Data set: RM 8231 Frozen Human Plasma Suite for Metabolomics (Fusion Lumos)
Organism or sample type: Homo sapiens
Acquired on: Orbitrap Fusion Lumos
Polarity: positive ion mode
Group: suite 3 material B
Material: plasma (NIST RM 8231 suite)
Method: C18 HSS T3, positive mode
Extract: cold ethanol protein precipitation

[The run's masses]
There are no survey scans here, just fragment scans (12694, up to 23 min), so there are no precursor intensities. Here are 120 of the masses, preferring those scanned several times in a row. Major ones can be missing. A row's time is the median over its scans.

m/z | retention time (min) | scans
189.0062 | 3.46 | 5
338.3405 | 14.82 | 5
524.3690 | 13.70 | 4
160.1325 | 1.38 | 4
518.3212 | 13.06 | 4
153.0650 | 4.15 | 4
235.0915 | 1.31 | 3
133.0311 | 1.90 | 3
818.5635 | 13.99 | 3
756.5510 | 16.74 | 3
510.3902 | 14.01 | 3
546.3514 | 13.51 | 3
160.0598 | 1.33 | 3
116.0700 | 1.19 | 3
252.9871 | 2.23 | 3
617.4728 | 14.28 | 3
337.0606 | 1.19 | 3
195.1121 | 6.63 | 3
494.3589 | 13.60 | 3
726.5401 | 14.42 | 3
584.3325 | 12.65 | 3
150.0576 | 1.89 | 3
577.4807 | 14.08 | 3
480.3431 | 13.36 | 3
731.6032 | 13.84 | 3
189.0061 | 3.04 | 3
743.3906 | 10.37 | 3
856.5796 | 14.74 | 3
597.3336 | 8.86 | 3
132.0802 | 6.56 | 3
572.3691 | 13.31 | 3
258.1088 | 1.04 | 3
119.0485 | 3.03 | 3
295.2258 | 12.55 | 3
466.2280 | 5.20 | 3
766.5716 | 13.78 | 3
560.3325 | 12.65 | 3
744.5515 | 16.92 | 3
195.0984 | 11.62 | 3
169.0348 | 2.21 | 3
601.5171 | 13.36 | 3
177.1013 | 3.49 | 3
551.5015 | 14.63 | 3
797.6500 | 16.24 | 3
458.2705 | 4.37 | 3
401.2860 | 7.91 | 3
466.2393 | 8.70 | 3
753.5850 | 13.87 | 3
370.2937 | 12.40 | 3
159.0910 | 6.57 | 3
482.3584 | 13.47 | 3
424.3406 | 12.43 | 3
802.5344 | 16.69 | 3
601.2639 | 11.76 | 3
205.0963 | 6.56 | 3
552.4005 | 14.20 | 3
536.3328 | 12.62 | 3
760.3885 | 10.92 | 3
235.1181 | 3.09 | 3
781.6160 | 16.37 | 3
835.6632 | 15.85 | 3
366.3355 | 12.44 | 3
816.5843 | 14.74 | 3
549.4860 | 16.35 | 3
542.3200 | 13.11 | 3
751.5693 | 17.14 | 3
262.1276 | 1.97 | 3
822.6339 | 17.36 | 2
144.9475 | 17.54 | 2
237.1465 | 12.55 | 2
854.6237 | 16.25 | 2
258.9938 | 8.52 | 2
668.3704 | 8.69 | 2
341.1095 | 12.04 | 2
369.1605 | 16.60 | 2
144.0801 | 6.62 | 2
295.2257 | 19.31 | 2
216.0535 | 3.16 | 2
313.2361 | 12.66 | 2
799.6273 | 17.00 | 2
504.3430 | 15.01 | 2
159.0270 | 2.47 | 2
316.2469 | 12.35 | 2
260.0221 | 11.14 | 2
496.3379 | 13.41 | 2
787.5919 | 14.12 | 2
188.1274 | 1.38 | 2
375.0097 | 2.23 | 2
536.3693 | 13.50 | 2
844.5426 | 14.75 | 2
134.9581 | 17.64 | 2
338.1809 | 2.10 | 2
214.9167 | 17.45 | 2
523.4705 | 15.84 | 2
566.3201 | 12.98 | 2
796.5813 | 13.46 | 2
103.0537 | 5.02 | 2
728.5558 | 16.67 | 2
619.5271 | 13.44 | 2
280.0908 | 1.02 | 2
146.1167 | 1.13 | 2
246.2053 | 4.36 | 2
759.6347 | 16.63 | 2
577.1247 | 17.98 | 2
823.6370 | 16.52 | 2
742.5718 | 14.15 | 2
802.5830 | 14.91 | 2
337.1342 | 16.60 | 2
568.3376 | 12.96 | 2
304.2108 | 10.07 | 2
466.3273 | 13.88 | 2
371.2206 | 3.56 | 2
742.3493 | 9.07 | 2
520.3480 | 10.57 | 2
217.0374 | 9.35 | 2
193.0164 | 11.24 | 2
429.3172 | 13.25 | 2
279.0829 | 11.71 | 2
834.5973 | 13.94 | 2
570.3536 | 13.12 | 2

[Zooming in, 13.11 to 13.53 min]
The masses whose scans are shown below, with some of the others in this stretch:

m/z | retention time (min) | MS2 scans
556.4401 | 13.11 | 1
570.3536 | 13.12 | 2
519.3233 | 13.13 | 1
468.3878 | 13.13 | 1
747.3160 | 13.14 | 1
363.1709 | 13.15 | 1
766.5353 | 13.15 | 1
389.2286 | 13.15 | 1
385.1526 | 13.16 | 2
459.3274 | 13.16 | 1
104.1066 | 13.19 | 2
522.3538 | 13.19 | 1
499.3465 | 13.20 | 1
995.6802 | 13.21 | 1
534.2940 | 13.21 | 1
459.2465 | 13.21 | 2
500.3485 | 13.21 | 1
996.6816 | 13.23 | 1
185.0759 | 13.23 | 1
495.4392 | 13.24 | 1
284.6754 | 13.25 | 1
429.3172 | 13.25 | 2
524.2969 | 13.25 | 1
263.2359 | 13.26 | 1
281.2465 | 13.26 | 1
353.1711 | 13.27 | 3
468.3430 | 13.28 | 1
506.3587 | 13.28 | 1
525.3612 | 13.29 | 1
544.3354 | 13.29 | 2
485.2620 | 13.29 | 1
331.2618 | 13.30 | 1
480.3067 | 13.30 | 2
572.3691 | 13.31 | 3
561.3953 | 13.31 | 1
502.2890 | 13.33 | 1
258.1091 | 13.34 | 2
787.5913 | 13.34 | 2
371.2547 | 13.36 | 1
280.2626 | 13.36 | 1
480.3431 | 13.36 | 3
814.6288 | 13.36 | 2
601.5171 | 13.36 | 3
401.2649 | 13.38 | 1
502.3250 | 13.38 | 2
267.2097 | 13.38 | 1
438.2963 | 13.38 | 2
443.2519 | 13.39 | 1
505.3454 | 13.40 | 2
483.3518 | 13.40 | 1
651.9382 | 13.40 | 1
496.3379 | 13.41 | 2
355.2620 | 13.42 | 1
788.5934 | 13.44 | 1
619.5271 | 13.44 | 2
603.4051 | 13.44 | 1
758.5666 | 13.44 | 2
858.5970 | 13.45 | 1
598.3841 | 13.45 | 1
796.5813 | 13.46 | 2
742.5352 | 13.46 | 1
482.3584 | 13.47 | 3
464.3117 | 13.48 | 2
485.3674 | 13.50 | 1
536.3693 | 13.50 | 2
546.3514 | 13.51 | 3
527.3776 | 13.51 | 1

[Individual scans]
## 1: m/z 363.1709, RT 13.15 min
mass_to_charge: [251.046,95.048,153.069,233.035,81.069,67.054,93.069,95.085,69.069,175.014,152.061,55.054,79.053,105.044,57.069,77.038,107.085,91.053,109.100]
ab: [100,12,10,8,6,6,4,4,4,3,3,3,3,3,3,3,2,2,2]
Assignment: [M+H]+ of C20H27O4P. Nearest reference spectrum 2-Ethylhexyl diphenyl phosphate, O(CC(CC)CCCC)P(=O)(Oc1ccccc1)Oc1ccccc1; the fit is partial, so an isomer is as likely.
Peaks: m/z 95.048 C6H7O+ | m/z 153.069 C12H9+ | m/z 175.014 C6H8O4P+ (C14H20 lost) | m/z 233.035 C12H10O3P+ (C8H18O lost) | m/z 251.046 C12H12O4P+ (C8H16 lost)

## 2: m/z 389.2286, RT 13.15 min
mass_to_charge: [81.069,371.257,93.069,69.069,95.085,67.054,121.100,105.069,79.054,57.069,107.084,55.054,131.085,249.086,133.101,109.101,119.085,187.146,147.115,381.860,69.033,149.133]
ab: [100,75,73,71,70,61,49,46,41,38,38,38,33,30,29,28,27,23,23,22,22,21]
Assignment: Ion C21H34NaO5+, likely [M+Na]+ of C21H34O5; structure open.
Peaks: m/z 55.054 C4H7+ | m/z 57.069 C4H9+ | m/z 67.054 C5H7+ | m/z 69.033 C4H5O+ | m/z 69.069 C5H9+ | m/z 79.054 C6H7+ | m/z 81.069 C6H9+ | m/z 93.069 C7H9+ | m/z 95.085 C7H11+ | m/z 105.069 C8H9+ | m/z 107.084 C8H11+ | m/z 109.101 C8H13+ | m/z 119.085 C9H11+ | m/z 121.100 C9H13+ | m/z 131.085 C10H11+ | m/z 133.101 C10H13+ | m/z 147.115 C11H15+ | m/z 187.146 C14H19+

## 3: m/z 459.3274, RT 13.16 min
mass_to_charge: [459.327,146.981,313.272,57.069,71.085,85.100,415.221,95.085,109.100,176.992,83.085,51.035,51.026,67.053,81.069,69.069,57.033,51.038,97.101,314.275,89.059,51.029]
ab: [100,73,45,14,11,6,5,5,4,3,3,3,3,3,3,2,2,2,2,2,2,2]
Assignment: Low-mass fragments fit 109.100 C8H13+, 95.085 C7H11+, 85.100 C6H13+, 71.085 C5H11+, 57.069 C4H9+.

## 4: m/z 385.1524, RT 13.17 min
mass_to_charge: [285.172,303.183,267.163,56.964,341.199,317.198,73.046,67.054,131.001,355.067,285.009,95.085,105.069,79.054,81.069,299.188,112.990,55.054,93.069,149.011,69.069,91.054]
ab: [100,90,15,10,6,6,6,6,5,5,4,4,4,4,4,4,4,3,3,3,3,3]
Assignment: Comes out with scan 1, and the two masses fit one molecule, C20H27O4P, as [M+H]+ there and [M+Na]+ here. That would make the ion C20H27NaO4P+.

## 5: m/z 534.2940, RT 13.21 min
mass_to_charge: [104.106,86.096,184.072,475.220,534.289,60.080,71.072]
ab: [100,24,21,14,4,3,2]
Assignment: Likely the lipid LPC 16:0 (C24H50NO7P, [M+K]+).
Peaks: m/z 86.096 C5H12N+ | m/z 104.106 C5H14NO+ | m/z 475.220 C21H41KO7P+ (C3H9N lost) | m/z 534.289 C24H50KNO7P+ (precursor)

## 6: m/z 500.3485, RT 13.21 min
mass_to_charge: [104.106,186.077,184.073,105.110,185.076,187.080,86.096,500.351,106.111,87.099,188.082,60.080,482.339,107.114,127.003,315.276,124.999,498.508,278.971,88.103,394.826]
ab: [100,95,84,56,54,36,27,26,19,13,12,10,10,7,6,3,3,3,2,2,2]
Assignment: Low-mass fragments fit 104.106 C5H14NO+, 86.096 C5H12N+, 60.080 C3H10N+. Commonly read as 104.106 (choline), though other structures fit.

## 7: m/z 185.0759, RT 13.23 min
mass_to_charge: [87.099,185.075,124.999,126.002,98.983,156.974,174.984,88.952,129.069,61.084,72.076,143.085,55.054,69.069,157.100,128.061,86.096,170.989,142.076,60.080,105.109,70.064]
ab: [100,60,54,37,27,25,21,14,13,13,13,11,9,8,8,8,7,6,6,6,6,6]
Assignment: Ion formula C5H15NO4P+; adduct and structure open. What was isolated is the M+1 isotope of that ion.

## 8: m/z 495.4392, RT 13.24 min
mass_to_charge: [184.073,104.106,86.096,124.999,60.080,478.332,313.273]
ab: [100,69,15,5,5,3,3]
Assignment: Low-mass fragments fit 104.106 C5H14NO+, 86.096 C5H12N+, 60.080 C3H10N+. Commonly read as 104.106 (choline), though other structures fit.

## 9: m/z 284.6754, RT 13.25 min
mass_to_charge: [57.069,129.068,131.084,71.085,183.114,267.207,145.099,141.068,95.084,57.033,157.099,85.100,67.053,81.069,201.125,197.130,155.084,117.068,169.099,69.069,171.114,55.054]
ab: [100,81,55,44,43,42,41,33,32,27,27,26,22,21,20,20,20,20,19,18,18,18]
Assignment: Low-mass fragments fit 71.085 C5H11+, 69.069 C5H9+, 67.053 C5H7+, 57.069 C4H9+, 57.033 C3H5O+, 55.054 C4H7+.

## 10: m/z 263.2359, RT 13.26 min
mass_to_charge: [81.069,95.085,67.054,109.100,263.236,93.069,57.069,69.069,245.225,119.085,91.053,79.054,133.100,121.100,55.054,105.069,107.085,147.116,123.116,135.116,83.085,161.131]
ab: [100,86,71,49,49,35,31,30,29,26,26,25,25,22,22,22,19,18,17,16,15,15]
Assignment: Ion formula C18H31O+; adduct and structure open.
Peaks: m/z 55.054 C4H7+ | m/z 57.069 C4H9+ | m/z 67.054 C5H7+ (C13H24O lost) | m/z 69.069 C5H9+ (C13H22O lost) | m/z 79.054 C6H7+ (C12H24O lost) | m/z 81.069 C6H9+ (C12H22O lost) | m/z 83.085 C6H11+ (C12H20O lost) | m/z 91.053 C7H7+ (C11H24O lost) | m/z 93.069 C7H9+ (C11H22O lost) | m/z 95.085 C7H11+ (C11H20O lost) | m/z 105.069 C8H9+ (C10H22O lost) | m/z 107.085 C8H11+ (C10H20O lost) | m/z 109.100 C8H13+ (C10H18O lost) | m/z 119.085 C9H11+ (C9H20O lost) | m/z 121.100 C9H13+ (C9H18O lost) | m/z 123.116 C9H15+ (C9H16O lost) | m/z 133.100 C10H13+ (C8H18O lost) | m/z 135.116 C10H15+ (C8H16O lost) | m/z 147.116 C11H15+ (C7H16O lost) | m/z 161.131 C12H17+ (C6H14O lost) | m/z 245.225 C18H29+ (H2O lost) | m/z 263.236 C18H31O+ (precursor)

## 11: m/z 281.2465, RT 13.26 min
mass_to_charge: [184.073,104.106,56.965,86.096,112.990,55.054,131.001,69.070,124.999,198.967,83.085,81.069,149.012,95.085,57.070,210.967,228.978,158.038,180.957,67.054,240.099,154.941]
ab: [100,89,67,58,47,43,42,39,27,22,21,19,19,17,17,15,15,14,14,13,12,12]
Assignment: Low-mass fragments fit 95.085 C7H11+, 83.085 C6H11+, 81.069 C6H9+, 69.070 C5H9+, 67.054 C5H7+, 57.070 C4H9+, 55.054 C4H7+.

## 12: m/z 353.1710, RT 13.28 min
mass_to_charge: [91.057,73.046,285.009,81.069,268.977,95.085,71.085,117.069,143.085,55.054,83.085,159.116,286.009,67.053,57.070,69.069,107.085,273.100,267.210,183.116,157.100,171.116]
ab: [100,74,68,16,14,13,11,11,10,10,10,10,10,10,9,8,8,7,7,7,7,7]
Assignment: Likely metal adduct ion.

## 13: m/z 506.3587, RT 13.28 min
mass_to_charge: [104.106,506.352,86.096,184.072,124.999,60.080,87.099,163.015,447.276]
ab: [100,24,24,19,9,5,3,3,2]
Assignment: Likely the lipid LPC O-18:2 (C26H52NO6P, [M+H]+).
Peaks: m/z 60.080 C3H10N+ | m/z 86.096 C5H12N+ | m/z 104.106 C5H14NO+ | m/z 124.999 C2H6O4P+ | m/z 184.072 C5H15NO4P+ | m/z 506.352 C26H53NO6P+ (precursor)

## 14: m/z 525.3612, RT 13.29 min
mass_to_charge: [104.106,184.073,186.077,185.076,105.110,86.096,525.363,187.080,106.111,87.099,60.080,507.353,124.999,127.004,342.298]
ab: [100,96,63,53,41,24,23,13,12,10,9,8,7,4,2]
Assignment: Low-mass fragments fit 104.106 C5H14NO+, 86.096 C5H12N+, 60.080 C3H10N+. Commonly read as 104.106 (choline), though other structures fit.

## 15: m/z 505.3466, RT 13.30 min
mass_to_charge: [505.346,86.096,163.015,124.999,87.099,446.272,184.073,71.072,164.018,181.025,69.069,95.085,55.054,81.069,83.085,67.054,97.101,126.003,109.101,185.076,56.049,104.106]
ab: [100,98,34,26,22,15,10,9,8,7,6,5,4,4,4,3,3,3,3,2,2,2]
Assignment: A weak lead: LPC O-18:3, C26H50NO6P, [M+H]+. What was isolated is the M+1 isotope of that ion.

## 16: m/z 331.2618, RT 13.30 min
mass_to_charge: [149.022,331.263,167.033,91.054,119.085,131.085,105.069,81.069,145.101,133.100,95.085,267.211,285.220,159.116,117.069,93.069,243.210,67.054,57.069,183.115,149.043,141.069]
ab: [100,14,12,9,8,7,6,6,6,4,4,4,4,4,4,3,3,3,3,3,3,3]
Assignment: Ion formula C22H35O2+; adduct and structure open. Much of the strong signal is not assigned to this ion.

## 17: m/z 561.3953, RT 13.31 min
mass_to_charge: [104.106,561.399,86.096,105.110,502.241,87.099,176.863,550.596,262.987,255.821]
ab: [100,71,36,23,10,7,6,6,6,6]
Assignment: Low-mass fragments fit 104.106 C5H14NO+, 86.096 C5H12N+. Commonly read as 104.106 (choline), 86.096 (leucine or isoleucine immonium), though other structures fit.

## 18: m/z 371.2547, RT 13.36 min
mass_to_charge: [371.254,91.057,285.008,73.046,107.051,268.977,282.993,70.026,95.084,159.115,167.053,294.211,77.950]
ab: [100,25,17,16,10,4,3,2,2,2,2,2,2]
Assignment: Likely siloxane background ion. May be an in-source fragment.

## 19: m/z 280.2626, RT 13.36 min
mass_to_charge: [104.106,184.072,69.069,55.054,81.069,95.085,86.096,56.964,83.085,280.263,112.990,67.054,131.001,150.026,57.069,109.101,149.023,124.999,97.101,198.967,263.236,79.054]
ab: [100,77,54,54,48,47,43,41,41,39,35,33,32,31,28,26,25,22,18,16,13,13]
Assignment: Mass differences fit NH3 to 263.236. Low-mass fragments fit 109.101 C8H13+, 104.106 C5H14NO+, 97.101 C7H13+, 95.085 C7H11+, 86.096 C5H12N+, 83.085 C6H11+, 81.069 C6H9+, 79.054 C6H7+, 69.069 C5H9+, 67.054 C5H7+, 57.069 C4H9+, 55.054 C4H7+. Commonly read as 104.106 (choline), though other structures fit.

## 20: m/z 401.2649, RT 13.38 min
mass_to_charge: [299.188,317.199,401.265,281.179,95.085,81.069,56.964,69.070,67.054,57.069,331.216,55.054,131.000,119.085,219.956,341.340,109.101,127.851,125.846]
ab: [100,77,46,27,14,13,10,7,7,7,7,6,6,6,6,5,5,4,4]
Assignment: Tentative composition C23H38NaO4+. Another ion of the same compound would help confirm this. Much of the strong signal is not assigned to this ion.

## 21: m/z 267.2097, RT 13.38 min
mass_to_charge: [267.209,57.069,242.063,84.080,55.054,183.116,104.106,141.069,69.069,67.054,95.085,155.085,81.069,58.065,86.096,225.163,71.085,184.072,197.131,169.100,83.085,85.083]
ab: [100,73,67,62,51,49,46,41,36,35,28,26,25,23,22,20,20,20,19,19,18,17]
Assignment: Mass differences fit C3H6 to 225.163. Low-mass fragments fit 169.100 C13H13+, 155.085 C12H11+, 141.069 C11H9+, 104.106 C5H14NO+, 95.085 C7H11+, 83.085 C6H11+, 81.069 C6H9+, 71.085 C5H11+, 69.069 C5H9+, 67.054 C5H7+, 58.065 C3H8N+, 57.069 C4H9+, 55.054 C4H7+. Commonly read as 104.106 (choline), though other structures fit.

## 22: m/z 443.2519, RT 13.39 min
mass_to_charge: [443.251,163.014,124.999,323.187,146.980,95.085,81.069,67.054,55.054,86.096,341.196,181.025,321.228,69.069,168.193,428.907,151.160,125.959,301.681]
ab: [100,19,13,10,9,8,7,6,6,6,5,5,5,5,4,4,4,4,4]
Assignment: Low-mass fragments fit 95.085 C7H11+, 86.096 C5H12N+, 81.069 C6H9+, 69.069 C5H9+, 67.054 C5H7+, 55.054 C4H7+. Commonly read as 86.096 (leucine or isoleucine immonium), though other structures fit.

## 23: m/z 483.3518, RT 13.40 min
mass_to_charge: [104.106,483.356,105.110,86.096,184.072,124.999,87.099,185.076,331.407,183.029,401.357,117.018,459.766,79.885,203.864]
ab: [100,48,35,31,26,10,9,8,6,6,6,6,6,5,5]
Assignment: Low-mass fragments fit 104.106 C5H14NO+, 86.096 C5H12N+. Commonly read as 104.106 (choline), though other structures fit.

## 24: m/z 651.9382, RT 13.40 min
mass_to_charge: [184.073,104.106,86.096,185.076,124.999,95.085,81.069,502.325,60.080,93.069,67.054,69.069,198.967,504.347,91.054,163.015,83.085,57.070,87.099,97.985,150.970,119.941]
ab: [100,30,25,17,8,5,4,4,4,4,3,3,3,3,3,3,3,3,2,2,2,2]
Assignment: Low-mass fragments fit 104.106 C5H14NO+, 86.096 C5H12N+. Commonly read as 104.106 (choline), though other structures fit.

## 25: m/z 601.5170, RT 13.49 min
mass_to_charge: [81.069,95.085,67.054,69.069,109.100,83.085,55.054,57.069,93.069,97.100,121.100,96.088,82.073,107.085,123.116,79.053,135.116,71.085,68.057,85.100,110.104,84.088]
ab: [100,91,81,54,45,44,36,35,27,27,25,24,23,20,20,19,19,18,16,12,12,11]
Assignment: Ion C39H69O4+, likely [M+H-H2O]+ of C39H70O5; structure open.
Peaks: m/z 55.054 C4H7+ | m/z 57.069 C4H9+ | m/z 67.054 C5H7+ | m/z 69.069 C5H9+ | m/z 71.085 C5H11+ | m/z 79.053 C6H7+ | m/z 81.069 C6H9+ | m/z 83.085 C6H11+ | m/z 85.100 C6H13+ | m/z 93.069 C7H9+ | m/z 95.085 C7H11+ | m/z 97.100 C7H13+ | m/z 107.085 C8H11+ | m/z 109.100 C8H13+ | m/z 121.100 C9H13+ | m/z 123.116 C9H15+ | m/z 135.116 C10H15+

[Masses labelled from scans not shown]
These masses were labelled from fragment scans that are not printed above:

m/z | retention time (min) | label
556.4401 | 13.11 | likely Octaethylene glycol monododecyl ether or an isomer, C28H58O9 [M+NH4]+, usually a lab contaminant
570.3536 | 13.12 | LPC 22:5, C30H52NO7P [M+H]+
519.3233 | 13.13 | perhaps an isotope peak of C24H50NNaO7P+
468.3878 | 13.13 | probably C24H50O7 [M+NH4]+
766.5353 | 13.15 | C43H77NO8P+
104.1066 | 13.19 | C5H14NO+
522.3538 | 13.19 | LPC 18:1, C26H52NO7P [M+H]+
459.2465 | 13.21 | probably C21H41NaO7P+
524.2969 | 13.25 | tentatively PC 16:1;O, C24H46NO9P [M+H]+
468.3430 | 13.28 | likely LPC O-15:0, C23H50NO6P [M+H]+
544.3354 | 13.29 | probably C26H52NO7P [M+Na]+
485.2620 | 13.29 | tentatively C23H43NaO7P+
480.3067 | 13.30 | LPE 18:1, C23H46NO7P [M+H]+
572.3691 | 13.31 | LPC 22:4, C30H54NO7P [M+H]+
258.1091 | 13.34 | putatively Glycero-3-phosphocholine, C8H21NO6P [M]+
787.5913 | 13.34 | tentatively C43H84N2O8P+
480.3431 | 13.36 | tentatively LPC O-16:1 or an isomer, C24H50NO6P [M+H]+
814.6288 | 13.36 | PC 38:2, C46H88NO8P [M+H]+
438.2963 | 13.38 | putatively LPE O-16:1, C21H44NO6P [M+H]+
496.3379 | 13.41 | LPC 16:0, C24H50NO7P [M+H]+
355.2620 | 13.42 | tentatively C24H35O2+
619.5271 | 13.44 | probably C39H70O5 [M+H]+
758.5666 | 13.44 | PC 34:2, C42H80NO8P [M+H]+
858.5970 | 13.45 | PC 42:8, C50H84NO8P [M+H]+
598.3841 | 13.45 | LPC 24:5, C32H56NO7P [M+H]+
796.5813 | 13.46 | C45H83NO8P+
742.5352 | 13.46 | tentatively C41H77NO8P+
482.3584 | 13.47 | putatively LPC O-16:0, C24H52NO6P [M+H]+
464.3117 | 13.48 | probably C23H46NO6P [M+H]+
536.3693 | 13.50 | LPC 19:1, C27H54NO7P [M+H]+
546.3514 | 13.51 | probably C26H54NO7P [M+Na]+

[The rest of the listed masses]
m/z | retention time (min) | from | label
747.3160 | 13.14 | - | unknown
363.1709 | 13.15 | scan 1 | tentatively 2-Ethylhexyl diphenyl phosphate or an isomer, C20H27O4P [M+H]+, usually a lab contaminant
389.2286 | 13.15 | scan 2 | probably C21H34O5 [M+Na]+
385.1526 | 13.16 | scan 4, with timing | probably [M+Na]+ of the molecule that gives 363.1709 (tentatively 2-Ethylhexyl diphenyl phosphate or an isomer), usually a lab contaminant
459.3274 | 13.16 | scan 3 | unknown
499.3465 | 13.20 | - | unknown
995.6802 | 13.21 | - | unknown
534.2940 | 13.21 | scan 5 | likely LPC 16:0, C24H50NO7P [M+K]+
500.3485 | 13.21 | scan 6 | unknown
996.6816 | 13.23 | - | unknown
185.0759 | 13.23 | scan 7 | perhaps an isotope peak of C5H15NO4P+
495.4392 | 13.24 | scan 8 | unknown
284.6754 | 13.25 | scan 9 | unknown
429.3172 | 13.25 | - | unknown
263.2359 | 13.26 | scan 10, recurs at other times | C18H31O+ (perhaps background, or a peak's tail)
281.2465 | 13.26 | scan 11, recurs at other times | unknown (perhaps background, or a peak's tail)
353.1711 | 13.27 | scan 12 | probably a metal adduct ion
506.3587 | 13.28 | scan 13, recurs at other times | likely LPC O-18:2, C26H52NO6P [M+H]+ (perhaps background, or a peak's tail)
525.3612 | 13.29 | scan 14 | unknown
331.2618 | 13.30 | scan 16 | probably C22H35O2+ (the spectrum may be mixed)
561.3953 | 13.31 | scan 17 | unknown
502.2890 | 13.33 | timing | probably [M+Na]+ of the molecule that gives 480.3067 (LPE 18:1)
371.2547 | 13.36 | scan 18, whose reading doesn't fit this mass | unknown
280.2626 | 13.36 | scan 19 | unknown
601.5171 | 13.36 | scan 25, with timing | probably [M+H-H2O]+ of the molecule that gives 619.5271 (C39H70O5)
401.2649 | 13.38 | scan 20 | tentatively C23H38NaO4+ (the spectrum may be mixed)
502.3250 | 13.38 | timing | probably [M+Na]+ of the molecule that gives 480.3431 (tentatively LPC O-16:1 or an isomer)
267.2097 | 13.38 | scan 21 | unknown
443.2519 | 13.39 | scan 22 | unknown
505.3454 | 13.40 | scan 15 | perhaps an isotope peak of C26H51NO6P+
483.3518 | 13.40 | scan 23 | unknown
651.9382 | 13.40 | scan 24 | unknown
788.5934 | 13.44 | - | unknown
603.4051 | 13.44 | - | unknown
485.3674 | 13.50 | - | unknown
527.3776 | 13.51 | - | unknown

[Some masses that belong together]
- At 13.15 min, 2 masses probably come from one molecule, tentatively 2-Ethylhexyl diphenyl phosphate or an isomer (C20H27O4P), usually a lab contaminant: 363.1709 [M+H]+ and 385.1526 [M+Na]+.
- At 13.30 min, 2 masses probably come from one molecule, LPE 18:1 (C23H46NO7P): 480.3067 [M+H]+ and 502.2890 [M+Na]+.
- At 13.36 min, 2 masses probably come from one molecule, tentatively LPC O-16:1 or an isomer (C24H50NO6P): 480.3431 [M+H]+ and 502.3250 [M+Na]+.
- At 13.44 min, 2 masses probably come from one molecule, C39H70O5: 619.5271 [M+H]+ and 601.5171 [M+H-H2O]+.